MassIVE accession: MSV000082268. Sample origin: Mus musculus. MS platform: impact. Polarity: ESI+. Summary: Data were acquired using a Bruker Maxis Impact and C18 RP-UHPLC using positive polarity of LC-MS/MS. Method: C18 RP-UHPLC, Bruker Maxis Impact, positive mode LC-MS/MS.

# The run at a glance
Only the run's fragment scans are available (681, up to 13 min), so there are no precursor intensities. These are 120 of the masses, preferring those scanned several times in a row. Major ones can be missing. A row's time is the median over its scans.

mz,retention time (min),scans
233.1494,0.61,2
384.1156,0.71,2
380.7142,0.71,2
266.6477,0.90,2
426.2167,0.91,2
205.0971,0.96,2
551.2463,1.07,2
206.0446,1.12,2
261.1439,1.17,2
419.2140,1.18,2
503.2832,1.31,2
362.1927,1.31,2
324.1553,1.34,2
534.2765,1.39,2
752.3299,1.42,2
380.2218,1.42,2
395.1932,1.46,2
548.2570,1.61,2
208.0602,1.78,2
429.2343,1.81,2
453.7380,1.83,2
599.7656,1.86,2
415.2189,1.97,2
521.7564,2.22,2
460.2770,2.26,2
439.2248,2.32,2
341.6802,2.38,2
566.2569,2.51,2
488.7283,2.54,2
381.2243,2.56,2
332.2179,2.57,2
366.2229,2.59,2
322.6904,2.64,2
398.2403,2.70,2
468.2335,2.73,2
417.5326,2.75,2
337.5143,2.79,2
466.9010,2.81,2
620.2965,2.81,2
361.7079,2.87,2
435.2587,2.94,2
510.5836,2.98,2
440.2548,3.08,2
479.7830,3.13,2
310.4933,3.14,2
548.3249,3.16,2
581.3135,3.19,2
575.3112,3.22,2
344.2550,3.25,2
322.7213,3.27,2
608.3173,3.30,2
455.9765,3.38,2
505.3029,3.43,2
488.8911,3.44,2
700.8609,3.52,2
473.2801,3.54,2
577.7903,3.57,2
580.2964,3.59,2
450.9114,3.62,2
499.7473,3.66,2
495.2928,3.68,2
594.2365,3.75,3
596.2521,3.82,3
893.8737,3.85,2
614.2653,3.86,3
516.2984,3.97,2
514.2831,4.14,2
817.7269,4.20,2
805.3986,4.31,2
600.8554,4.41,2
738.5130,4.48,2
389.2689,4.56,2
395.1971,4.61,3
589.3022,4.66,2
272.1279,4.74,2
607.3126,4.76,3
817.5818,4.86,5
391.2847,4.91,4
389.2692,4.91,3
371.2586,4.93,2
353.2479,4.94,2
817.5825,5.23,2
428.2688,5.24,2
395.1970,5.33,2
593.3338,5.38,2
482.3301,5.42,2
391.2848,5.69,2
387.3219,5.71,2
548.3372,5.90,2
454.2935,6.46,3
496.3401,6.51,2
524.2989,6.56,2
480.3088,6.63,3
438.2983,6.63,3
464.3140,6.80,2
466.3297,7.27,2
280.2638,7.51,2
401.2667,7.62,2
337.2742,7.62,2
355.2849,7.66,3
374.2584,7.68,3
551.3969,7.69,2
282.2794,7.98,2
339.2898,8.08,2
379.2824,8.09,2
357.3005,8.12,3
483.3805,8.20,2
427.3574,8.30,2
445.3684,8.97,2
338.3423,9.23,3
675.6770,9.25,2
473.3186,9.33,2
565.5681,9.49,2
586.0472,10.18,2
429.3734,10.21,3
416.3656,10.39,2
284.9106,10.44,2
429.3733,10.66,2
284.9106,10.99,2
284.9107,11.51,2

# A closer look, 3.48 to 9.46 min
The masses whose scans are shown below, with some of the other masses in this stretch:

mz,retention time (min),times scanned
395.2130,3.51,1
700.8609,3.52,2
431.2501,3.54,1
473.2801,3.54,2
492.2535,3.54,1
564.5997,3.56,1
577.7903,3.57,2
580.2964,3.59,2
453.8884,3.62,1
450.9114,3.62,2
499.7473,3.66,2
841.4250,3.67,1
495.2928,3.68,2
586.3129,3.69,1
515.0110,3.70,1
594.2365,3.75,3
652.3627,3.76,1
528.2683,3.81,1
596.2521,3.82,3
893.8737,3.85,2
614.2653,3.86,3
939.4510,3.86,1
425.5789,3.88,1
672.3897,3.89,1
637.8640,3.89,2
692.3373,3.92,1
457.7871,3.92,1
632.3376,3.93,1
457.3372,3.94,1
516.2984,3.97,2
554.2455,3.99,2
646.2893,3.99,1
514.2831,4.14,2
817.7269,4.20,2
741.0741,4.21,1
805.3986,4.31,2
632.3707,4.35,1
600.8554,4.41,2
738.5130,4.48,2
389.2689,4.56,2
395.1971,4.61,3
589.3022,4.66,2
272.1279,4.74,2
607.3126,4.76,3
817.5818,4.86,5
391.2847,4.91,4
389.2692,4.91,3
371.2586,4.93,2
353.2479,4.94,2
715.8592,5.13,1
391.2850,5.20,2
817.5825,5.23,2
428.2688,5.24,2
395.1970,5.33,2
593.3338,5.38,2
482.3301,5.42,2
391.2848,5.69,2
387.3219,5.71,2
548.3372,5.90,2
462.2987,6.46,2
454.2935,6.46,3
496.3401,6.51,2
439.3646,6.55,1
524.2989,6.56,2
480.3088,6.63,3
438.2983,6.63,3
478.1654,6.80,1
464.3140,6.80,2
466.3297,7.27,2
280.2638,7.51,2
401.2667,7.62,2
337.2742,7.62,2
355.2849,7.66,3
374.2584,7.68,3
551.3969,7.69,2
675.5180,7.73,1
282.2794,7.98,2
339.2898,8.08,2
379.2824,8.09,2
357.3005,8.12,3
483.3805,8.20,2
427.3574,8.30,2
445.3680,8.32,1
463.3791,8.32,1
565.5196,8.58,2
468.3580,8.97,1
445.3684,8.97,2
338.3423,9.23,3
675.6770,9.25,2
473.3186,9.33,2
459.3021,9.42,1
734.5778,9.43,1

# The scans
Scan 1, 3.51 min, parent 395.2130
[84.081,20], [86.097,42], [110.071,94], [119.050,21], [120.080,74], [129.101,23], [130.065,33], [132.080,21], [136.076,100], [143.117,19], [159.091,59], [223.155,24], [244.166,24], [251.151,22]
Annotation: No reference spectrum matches. Formula: undetermined. By mass alone: 159.091 C10H11N2+, 136.076 C8H10NO+, 132.080 C9H10N+, 130.065 C9H8N+, 110.071 C5H8N3+, 86.097 C5H12N+.

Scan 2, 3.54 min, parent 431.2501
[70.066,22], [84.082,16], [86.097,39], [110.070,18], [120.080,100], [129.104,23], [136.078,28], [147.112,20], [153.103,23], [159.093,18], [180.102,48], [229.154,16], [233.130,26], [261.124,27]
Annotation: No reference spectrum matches. Formula: undetermined. By mass alone: 153.103 C8H13N2O+.

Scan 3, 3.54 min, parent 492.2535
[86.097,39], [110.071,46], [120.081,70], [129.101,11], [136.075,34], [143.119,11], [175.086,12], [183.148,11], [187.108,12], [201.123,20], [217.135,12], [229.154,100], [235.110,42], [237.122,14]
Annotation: Ion formula probably C24H35N4O7+. What was isolated is the M+1 isotope of that ion. Estimated probability 0.70.

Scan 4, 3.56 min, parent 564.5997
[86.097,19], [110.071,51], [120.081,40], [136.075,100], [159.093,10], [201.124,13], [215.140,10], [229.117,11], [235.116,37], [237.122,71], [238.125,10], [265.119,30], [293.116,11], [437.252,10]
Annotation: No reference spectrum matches. Formula: undetermined. By mass alone: 110.071 C5H8N3+, 86.097 C5H12N+.

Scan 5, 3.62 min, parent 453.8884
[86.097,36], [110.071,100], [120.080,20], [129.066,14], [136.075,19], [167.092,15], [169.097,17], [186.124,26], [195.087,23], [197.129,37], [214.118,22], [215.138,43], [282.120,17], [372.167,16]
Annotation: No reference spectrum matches. Formula: undetermined. By mass alone: 167.092 C7H11N4O+, 129.066 C5H9N2O2+, 110.071 C5H8N3+, 86.097 C5H12N+.

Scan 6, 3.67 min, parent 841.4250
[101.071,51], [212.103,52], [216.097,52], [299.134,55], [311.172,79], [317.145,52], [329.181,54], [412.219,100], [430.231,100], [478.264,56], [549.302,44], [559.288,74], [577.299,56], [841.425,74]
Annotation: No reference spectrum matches. Formula: undetermined. By mass alone: 101.071 C4H9N2O+.

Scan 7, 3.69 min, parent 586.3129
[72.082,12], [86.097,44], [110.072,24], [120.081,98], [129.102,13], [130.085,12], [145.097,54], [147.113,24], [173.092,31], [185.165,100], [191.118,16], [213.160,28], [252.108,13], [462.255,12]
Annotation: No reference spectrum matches. Formula candidates: C31H44N3O8+, score 0.15. By mass alone: 173.092 C7H13N2O3+, 147.113 C6H15N2O2+, 145.097 C6H13N2O2+, 129.102 C6H13N2O+.

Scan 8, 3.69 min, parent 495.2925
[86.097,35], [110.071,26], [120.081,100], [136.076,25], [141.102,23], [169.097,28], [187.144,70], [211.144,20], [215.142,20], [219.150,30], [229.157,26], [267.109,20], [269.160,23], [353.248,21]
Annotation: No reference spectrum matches. Formula: undetermined. By mass alone: 169.097 C8H13N2O2+, 141.102 C7H13N2O+, 136.076 C8H10NO+, 110.071 C5H8N3+, 86.097 C5H12N+.

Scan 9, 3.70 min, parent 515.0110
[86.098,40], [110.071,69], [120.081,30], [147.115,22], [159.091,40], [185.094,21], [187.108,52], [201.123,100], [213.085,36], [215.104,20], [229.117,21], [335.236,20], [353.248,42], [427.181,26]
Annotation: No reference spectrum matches. Formula: undetermined. By mass alone: 159.091 C10H11N2+, 110.071 C5H8N3+.

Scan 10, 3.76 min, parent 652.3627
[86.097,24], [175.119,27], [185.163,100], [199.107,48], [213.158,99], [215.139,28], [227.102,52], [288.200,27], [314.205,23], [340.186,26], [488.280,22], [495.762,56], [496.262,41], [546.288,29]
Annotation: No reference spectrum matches. Formula: undetermined. By mass alone: 86.097 C5H12N+.

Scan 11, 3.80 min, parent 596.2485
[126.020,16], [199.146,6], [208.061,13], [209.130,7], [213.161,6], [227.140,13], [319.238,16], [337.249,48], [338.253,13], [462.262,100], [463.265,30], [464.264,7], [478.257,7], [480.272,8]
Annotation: Ion formula probably C26H44NO10S2+. What was isolated is the M+2 isotope of that ion.

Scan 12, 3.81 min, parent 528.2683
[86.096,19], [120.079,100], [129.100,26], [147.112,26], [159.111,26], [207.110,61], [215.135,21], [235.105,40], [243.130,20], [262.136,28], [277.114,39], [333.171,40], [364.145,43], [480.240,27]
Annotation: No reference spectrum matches. Formula: undetermined. By mass alone: 147.112 C6H15N2O2+, 86.096 C5H12N+.

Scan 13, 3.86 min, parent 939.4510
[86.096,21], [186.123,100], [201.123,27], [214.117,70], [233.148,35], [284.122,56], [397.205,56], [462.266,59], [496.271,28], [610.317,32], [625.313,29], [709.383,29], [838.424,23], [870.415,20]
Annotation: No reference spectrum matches. Formula: undetermined. By mass alone: 86.096 C5H12N+.

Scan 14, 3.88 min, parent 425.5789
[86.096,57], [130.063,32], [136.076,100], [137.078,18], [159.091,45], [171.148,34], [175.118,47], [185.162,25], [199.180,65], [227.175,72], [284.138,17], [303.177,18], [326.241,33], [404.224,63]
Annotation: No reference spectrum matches. Formula: undetermined. By mass alone: 136.076 C8H10NO+, 86.096 C5H12N+.

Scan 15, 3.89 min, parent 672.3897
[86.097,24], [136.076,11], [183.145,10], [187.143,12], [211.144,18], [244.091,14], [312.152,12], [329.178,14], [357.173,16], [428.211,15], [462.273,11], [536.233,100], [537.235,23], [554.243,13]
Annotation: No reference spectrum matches. Formula: undetermined. By mass alone: 136.076 C8H10NO+, 86.097 C5H12N+.

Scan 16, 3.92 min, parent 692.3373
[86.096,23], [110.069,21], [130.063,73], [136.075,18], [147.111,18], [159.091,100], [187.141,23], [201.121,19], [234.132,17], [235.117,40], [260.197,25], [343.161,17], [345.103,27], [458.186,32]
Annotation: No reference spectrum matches. Formula: undetermined. By mass alone: 159.091 C10H11N2+, 86.096 C5H12N+.

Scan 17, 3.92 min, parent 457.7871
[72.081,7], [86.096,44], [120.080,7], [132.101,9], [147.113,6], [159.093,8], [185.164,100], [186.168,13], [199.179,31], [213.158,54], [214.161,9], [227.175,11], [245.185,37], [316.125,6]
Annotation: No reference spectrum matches. Formula: undetermined. By mass alone: 147.113 C6H15N2O2+, 86.096 C5H12N+, 72.081 C4H10N+.

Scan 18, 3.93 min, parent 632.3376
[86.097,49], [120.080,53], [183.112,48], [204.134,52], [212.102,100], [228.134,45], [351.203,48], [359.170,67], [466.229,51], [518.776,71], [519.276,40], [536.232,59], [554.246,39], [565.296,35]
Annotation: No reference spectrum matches. Formula: undetermined. By mass alone: 86.097 C5H12N+.

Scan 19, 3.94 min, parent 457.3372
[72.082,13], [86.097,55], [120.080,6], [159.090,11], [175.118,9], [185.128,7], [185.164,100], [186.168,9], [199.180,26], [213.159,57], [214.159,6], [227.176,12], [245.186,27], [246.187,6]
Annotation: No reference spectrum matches. Formula: undetermined.

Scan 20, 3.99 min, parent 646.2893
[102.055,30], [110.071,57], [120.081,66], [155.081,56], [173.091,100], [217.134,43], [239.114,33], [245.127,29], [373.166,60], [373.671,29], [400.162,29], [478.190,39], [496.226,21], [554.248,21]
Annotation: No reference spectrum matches. Formula: undetermined. By mass alone: 110.071 C5H8N3+, 102.055 C4H8NO2+.

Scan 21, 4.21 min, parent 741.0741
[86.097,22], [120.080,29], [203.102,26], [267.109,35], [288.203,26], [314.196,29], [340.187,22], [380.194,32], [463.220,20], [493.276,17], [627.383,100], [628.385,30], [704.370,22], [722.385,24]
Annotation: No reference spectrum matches. Formula: undetermined. By mass alone: 86.097 C5H12N+.

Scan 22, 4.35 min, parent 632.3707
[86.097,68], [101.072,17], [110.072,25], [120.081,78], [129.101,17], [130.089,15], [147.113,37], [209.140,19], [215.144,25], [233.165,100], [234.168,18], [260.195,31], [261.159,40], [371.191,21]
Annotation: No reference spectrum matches. Formula: undetermined. By mass alone: 86.097 C5H12N+.

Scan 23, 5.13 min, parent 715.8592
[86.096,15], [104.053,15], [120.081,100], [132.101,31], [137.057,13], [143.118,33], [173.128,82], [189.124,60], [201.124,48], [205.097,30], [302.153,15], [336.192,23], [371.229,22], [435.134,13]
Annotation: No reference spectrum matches. Formula: undetermined. By mass alone: 173.128 C8H17N2O2+, 143.118 C7H15N2O+, 86.096 C5H12N+.

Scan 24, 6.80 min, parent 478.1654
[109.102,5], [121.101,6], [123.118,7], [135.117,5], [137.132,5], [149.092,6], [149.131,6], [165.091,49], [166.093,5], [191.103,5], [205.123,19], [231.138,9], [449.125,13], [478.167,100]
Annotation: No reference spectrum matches. Formula: undetermined. By mass alone: 165.091 C10H13O2+, 149.092 C5H13N2O3+, 137.132 C10H17+, 135.117 C10H15+, 121.101 C9H13+, 109.102 C8H13+.

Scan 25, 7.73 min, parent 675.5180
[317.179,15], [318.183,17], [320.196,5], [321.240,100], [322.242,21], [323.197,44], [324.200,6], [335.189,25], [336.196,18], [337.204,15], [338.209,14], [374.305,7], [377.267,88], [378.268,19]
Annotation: Ion formula probably C39H72NaO7+. Estimated probability 0.50.
Assigned peaks: 318.183 C19H26O4+•; 321.240 C18H34NaO3+; 338.209 C19H30O5+•

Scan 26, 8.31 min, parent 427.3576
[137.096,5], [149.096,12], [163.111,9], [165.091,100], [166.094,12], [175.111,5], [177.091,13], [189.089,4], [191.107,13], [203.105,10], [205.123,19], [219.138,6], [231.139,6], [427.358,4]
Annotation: The ion is C29H47O2+. Estimated probability 0.94. Class: Prenol lipids.
Assigned peaks: 137.096 C9H13O+; 149.096 C10H13O+; 163.111 C11H15O+; 165.091 C10H13O2+; 175.111 C12H15O+; 177.091 C11H13O2+; 191.107 C12H15O2+; 205.123 C13H17O2+; 219.138 C14H19O2+; 427.358 C29H47O2+ (precursor)
Ranked candidates for C29H46O2 [M+H]+: CC(C)=CCCC(C)=CCCC(C)CCCC1(C)CCc2c(C)c(O)c(C)c(C)c2O1 0.48; something else 0.52

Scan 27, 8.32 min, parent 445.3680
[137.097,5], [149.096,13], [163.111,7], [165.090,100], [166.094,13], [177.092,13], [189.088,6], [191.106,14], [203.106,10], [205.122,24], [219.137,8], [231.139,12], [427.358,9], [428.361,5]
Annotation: The ion is C29H49O3+. Estimated probability 1.00. Class: Prenol lipids.
Assigned peaks: 137.097 C9H13O+; 149.096 C10H13O+; 163.111 C11H15O+; 165.090 C10H13O2+; 177.092 C11H13O2+; 191.106 C12H15O2+; 203.106 C13H15O2+; 205.122 C13H17O2+; 219.137 C14H19O2+; 231.139 C15H19O2+; 427.358 C29H47O2+ (H2O lost)

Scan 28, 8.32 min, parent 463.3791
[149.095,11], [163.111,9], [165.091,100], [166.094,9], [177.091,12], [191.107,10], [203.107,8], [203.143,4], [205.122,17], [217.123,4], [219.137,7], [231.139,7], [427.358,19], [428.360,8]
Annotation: Tentatively Cc1c(C)c2c(c(C)c1O)CCC(C)(CCCC(C)CCCC(C)(O)CCCC(C)(C)O)O2 or a related isomer (C29H50O4, [M+H]+). Estimated probability 0.51. Class: Prenol lipids.
Assigned peaks: 149.095 C10H13O+; 163.111 C11H15O+; 165.091 C10H13O2+; 177.091 C11H13O2+; 191.107 C12H15O2+; 203.107 C13H15O2+; 203.143 C14H19O+; 205.122 C13H17O2+; 217.123 C14H17O2+; 219.137 C14H19O2+; 231.139 C15H19O2+; 427.358 C29H47O2+ (2 H2O lost)
Ranked candidates for C29H50O4 [M+H]+: Cc1c(C)c2c(c(C)c1O)CCC(C)(CCCC(C)CCCC(C)(O)CCCC(C)(C)O)O2 0.37; CC1=C(C)C(=O)C(CCC(C)(O)CCCC(C)CCCC(C)CCCC(C)(C)O)=C(C)C1=O 0.10; Cc1c(C)c2c(c(C)c1O)CCC(C)(CCCC(C)CC(O)CC(C)CCCC(C)(C)O)O2 0.09; Cc1c(C)c2c(c(C)c1O)CC(O)C(C)(CCCC(C)CCCC(C)CCCC(C)CO)O2 (in silico) 0.04; something else 0.40

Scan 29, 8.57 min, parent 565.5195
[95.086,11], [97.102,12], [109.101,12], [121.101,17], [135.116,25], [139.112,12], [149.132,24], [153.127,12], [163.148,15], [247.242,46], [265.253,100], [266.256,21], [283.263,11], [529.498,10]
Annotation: The ion is C36H69O4+. Estimated probability 1.00. Class: Fatty Acyls.
Assigned peaks: 95.086 C7H11+; 97.102 C7H13+; 109.101 C8H13+; 121.101 C9H13+; 135.116 C10H15+; 139.112 C9H15O+; 149.132 C11H17+; 153.127 C10H17O+; 163.148 C12H19+; 247.242 C18H31+; 265.253 C18H33O+; 283.263 C18H35O2+; 529.498 C36H65O2+ (2 H2O lost)

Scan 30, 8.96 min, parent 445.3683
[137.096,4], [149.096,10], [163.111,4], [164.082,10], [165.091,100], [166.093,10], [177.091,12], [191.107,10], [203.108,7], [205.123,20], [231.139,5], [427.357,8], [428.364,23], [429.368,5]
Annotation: Ion C29H49O3+, likely [M+H]+ of C29H48O3; structure open. Estimated probability 0.85. Class: Prenol lipids.
Assigned peaks: 137.096 C9H13O+; 149.096 C10H13O+; 163.111 C11H15O+; 165.091 C10H13O2+; 177.091 C11H13O2+; 191.107 C12H15O2+; 203.108 C13H15O2+; 205.123 C13H17O2+; 427.357 C29H47O2+ (H2O lost); 428.364 C29H48O2+•
Ranked candidates for C29H48O3 [M+H]+: Cc1c(C)c2c(c(C)c1O)CC(=O)C(C)(CCCC(C)CCCC(C)CCCC(C)C)O2 0.17; Cc1c(C)c2c(c(C)c1O)CCC(C)(CCCC(C)CCCC(C)CCCC1(C)CO1)O2 (in silico) 0.06; something else 0.77

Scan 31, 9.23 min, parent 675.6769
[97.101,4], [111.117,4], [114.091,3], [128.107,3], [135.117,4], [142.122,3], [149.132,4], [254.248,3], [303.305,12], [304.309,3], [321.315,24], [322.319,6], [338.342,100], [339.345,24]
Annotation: The ion is C44H87N2O2+. Estimated probability 0.99. Class: Fatty Acyls.
Assigned peaks: 303.305 C22H39+; 321.315 C22H41O+; 338.342 C22H44NO+

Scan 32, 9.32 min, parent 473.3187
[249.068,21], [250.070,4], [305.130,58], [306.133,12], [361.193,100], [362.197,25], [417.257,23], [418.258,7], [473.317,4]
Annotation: Ion C29H46O3P+, likely [M+H]+ of C29H45O3P; structure open. Estimated probability 0.94. Class: Benzene and substituted derivatives.
Assigned peaks: 249.068 C13H14O3P+; 305.130 C17H22O3P+; 361.193 C21H30O3P+; 417.257 C25H38O3P+ (C4H8 lost); 473.317 C29H46O3P+ (precursor)
Ranked candidates for C29H45O3P [M+H]+: CC(C)(C)c1ccc(OP(C)(=O)Oc2ccc(C(C)(C)C)cc2C(C)(C)C)c(C(C)(C)C)c1 0.25; bis(2,4-ditert-butylphenyl) methyl phosphite, COP(Oc1ccc(C(C)(C)C)cc1C(C)(C)C)Oc1ccc(C(C)(C)C)cc1C(C)(C)C 0.14; Cc1cc(C(C)(C)C)c(OP(O)Oc2ccc(C(C)(C)C)cc2C(C)(C)C)c(C(C)(C)C)c1 0.11; something else 0.50

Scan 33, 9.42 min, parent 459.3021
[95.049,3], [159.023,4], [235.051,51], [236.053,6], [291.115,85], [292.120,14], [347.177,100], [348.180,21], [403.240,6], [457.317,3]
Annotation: Ion C28H44O3P+, likely [M+H]+ of C28H43O3P; structure open. Estimated probability 0.91. Class: Benzene and substituted derivatives.
Assigned peaks: 235.051 C12H12O3P+; 291.115 C16H20O3P+; 347.177 C20H28O3P+; 403.240 C24H36O3P+ (C4H8 lost)
Ranked candidates for C28H43O3P [M+H]+: bis(2,4-ditert-butylphenyl) hydrogen phosphite, CC(C)(C)c1ccc(OP(O)Oc2ccc(C(C)(C)C)cc2C(C)(C)C)c(C(C)(C)C)c1 0.49; bis(3,5-ditert-butylphenyl) hydrogen phosphite, CC(C)(C)c1cc(OP(O)Oc2cc(C(C)(C)C)cc(C(C)(C)C)c2)cc(C(C)(C)C)c1 0.03; bis(3,4-ditert-butylphenyl) hydrogen phosphite, CC(C)(C)c1ccc(OP(O)Oc2ccc(C(C)(C)C)c(C(C)(C)C)c2)cc1C(C)(C)C 0.03; something else 0.45

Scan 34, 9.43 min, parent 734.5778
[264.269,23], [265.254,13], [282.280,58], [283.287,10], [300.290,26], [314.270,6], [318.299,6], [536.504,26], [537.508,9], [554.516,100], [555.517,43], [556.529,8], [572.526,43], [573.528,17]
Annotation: Ion C40H80NO10+, likely [M+H]+ of C40H79NO10; structure open. Estimated probability 0.99. Class: Sphingolipids.
Assigned peaks: 264.269 C18H34N+; 282.280 C18H36NO+; 300.290 C18H38NO2+; 314.270 C18H36NO3+; 318.299 C18H40NO3+; 536.504 C34H66NO3+; 554.516 C34H68NO4+; 556.529 C34H70NO4+; 572.526 C34H70NO5+

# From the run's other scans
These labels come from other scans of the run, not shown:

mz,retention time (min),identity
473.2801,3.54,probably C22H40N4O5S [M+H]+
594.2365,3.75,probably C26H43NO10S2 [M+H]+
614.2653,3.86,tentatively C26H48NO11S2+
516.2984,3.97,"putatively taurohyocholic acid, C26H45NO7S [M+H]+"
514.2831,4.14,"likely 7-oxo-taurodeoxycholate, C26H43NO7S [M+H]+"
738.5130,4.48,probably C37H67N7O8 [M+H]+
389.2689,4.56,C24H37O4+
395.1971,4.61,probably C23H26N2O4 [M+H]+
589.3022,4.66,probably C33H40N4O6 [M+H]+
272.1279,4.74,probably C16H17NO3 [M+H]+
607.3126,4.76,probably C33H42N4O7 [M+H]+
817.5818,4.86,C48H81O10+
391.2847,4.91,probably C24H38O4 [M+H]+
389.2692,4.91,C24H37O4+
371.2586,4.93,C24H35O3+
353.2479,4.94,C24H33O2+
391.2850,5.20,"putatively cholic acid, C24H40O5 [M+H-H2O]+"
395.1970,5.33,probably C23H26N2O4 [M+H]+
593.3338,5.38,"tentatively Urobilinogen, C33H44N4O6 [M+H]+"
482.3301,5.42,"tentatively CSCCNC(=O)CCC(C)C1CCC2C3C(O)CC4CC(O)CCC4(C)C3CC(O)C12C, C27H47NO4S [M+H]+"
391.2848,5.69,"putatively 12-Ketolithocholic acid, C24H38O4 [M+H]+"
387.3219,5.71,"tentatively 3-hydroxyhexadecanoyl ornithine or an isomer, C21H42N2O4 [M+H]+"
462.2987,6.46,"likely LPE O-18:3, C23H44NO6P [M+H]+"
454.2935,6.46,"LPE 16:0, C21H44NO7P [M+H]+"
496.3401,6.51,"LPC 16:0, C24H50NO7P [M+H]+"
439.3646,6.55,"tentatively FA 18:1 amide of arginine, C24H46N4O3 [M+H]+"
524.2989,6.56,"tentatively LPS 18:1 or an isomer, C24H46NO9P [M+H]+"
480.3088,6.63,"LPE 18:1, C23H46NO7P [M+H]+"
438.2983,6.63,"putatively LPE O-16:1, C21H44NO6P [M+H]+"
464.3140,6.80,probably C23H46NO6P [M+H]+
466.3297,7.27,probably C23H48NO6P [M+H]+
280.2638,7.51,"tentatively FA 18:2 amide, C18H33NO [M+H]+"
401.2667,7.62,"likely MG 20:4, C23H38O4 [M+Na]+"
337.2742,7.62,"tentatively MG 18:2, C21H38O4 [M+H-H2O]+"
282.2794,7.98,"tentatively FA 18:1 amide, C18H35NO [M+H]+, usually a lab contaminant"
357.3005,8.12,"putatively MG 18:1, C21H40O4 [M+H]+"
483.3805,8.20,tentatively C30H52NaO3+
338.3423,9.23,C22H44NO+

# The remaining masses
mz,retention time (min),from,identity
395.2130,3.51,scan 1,unknown
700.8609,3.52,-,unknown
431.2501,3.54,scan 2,unknown
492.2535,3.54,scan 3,perhaps an isotope peak of C24H35N4O7+
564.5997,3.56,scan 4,unknown
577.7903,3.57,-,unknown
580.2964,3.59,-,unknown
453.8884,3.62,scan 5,unknown
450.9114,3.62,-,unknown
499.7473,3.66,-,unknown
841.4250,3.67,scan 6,unknown
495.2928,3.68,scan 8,unknown
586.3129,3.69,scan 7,unknown
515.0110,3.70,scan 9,unknown
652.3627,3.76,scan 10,unknown
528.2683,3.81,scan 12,unknown
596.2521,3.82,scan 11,perhaps an isotope peak of C26H44NO10S2+
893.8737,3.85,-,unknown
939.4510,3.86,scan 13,unknown
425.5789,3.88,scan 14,unknown
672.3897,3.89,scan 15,unknown
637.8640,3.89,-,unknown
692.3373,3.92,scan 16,unknown
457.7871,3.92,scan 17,unknown
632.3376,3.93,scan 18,unknown
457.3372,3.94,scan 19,unknown
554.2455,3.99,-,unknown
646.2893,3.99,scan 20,unknown
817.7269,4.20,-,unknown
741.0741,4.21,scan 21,unknown
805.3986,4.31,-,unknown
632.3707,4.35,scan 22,unknown
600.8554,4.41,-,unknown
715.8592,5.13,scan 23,unknown
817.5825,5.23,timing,probably [2M+H]+ of the molecule that gives 391.2850 (putatively cholic acid)
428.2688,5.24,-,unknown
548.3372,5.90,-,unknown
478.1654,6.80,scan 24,unknown
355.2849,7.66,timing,probably [M+H]+ of the molecule that gives 337.2742 (tentatively MG 18:2)
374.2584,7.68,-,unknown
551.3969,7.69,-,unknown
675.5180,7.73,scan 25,tentatively C39H72NaO7+
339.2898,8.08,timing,probably [M+H-H2O]+ of the molecule that gives 357.3005 (putatively MG 18:1)
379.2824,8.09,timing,probably [M+Na]+ of the molecule that gives 357.3005 (putatively MG 18:1)
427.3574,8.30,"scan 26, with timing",probably [M+H-2H2O]+ of the molecule that gives 463.3791 (C29H50O4)
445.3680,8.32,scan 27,C29H49O3+
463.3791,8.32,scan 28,"tentatively Cc1c(C)c2c(c(C)c1O)CCC(C)(CCCC(C)CCCC(C)(O)CCCC(C)(C)O)O2 or an isomer, C29H50O4 [M+H]+"
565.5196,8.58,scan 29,C36H69O4+
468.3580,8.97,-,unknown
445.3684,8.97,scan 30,probably C29H48O3 [M+H]+
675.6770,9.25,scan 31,C44H87N2O2+
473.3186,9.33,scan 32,probably C29H45O3P [M+H]+
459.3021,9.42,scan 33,probably C28H43O3P [M+H]+
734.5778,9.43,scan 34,probably C40H79NO10 [M+H]+

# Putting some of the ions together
- At 5.20 min, 2 masses probably come from one molecule, putatively cholic acid (C24H40O5): 391.2850 [M+H-H2O]+ and 817.5825 [2M+H]+.
- At 7.62 min, 2 masses probably come from one molecule, tentatively MG 18:2 (C21H38O4): 337.2742 [M+H-H2O]+ and 355.2849 [M+H]+.
- At 8.12 min, 3 masses probably come from one molecule, putatively MG 18:1 (C21H40O4): 357.3005 [M+H]+, 379.2824 [M+Na]+ and 339.2898 [M+H-H2O]+.
- At 8.32 min, 2 masses probably come from one molecule, tentatively Cc1c(C)c2c(c(C)c1O)CCC(C)(CCCC(C)CCCC(C)(O)CCCC(C)(C)O)O2 or an isomer (C29H50O4): 463.3791 [M+H]+ and 427.3574 [M+H-2H2O]+.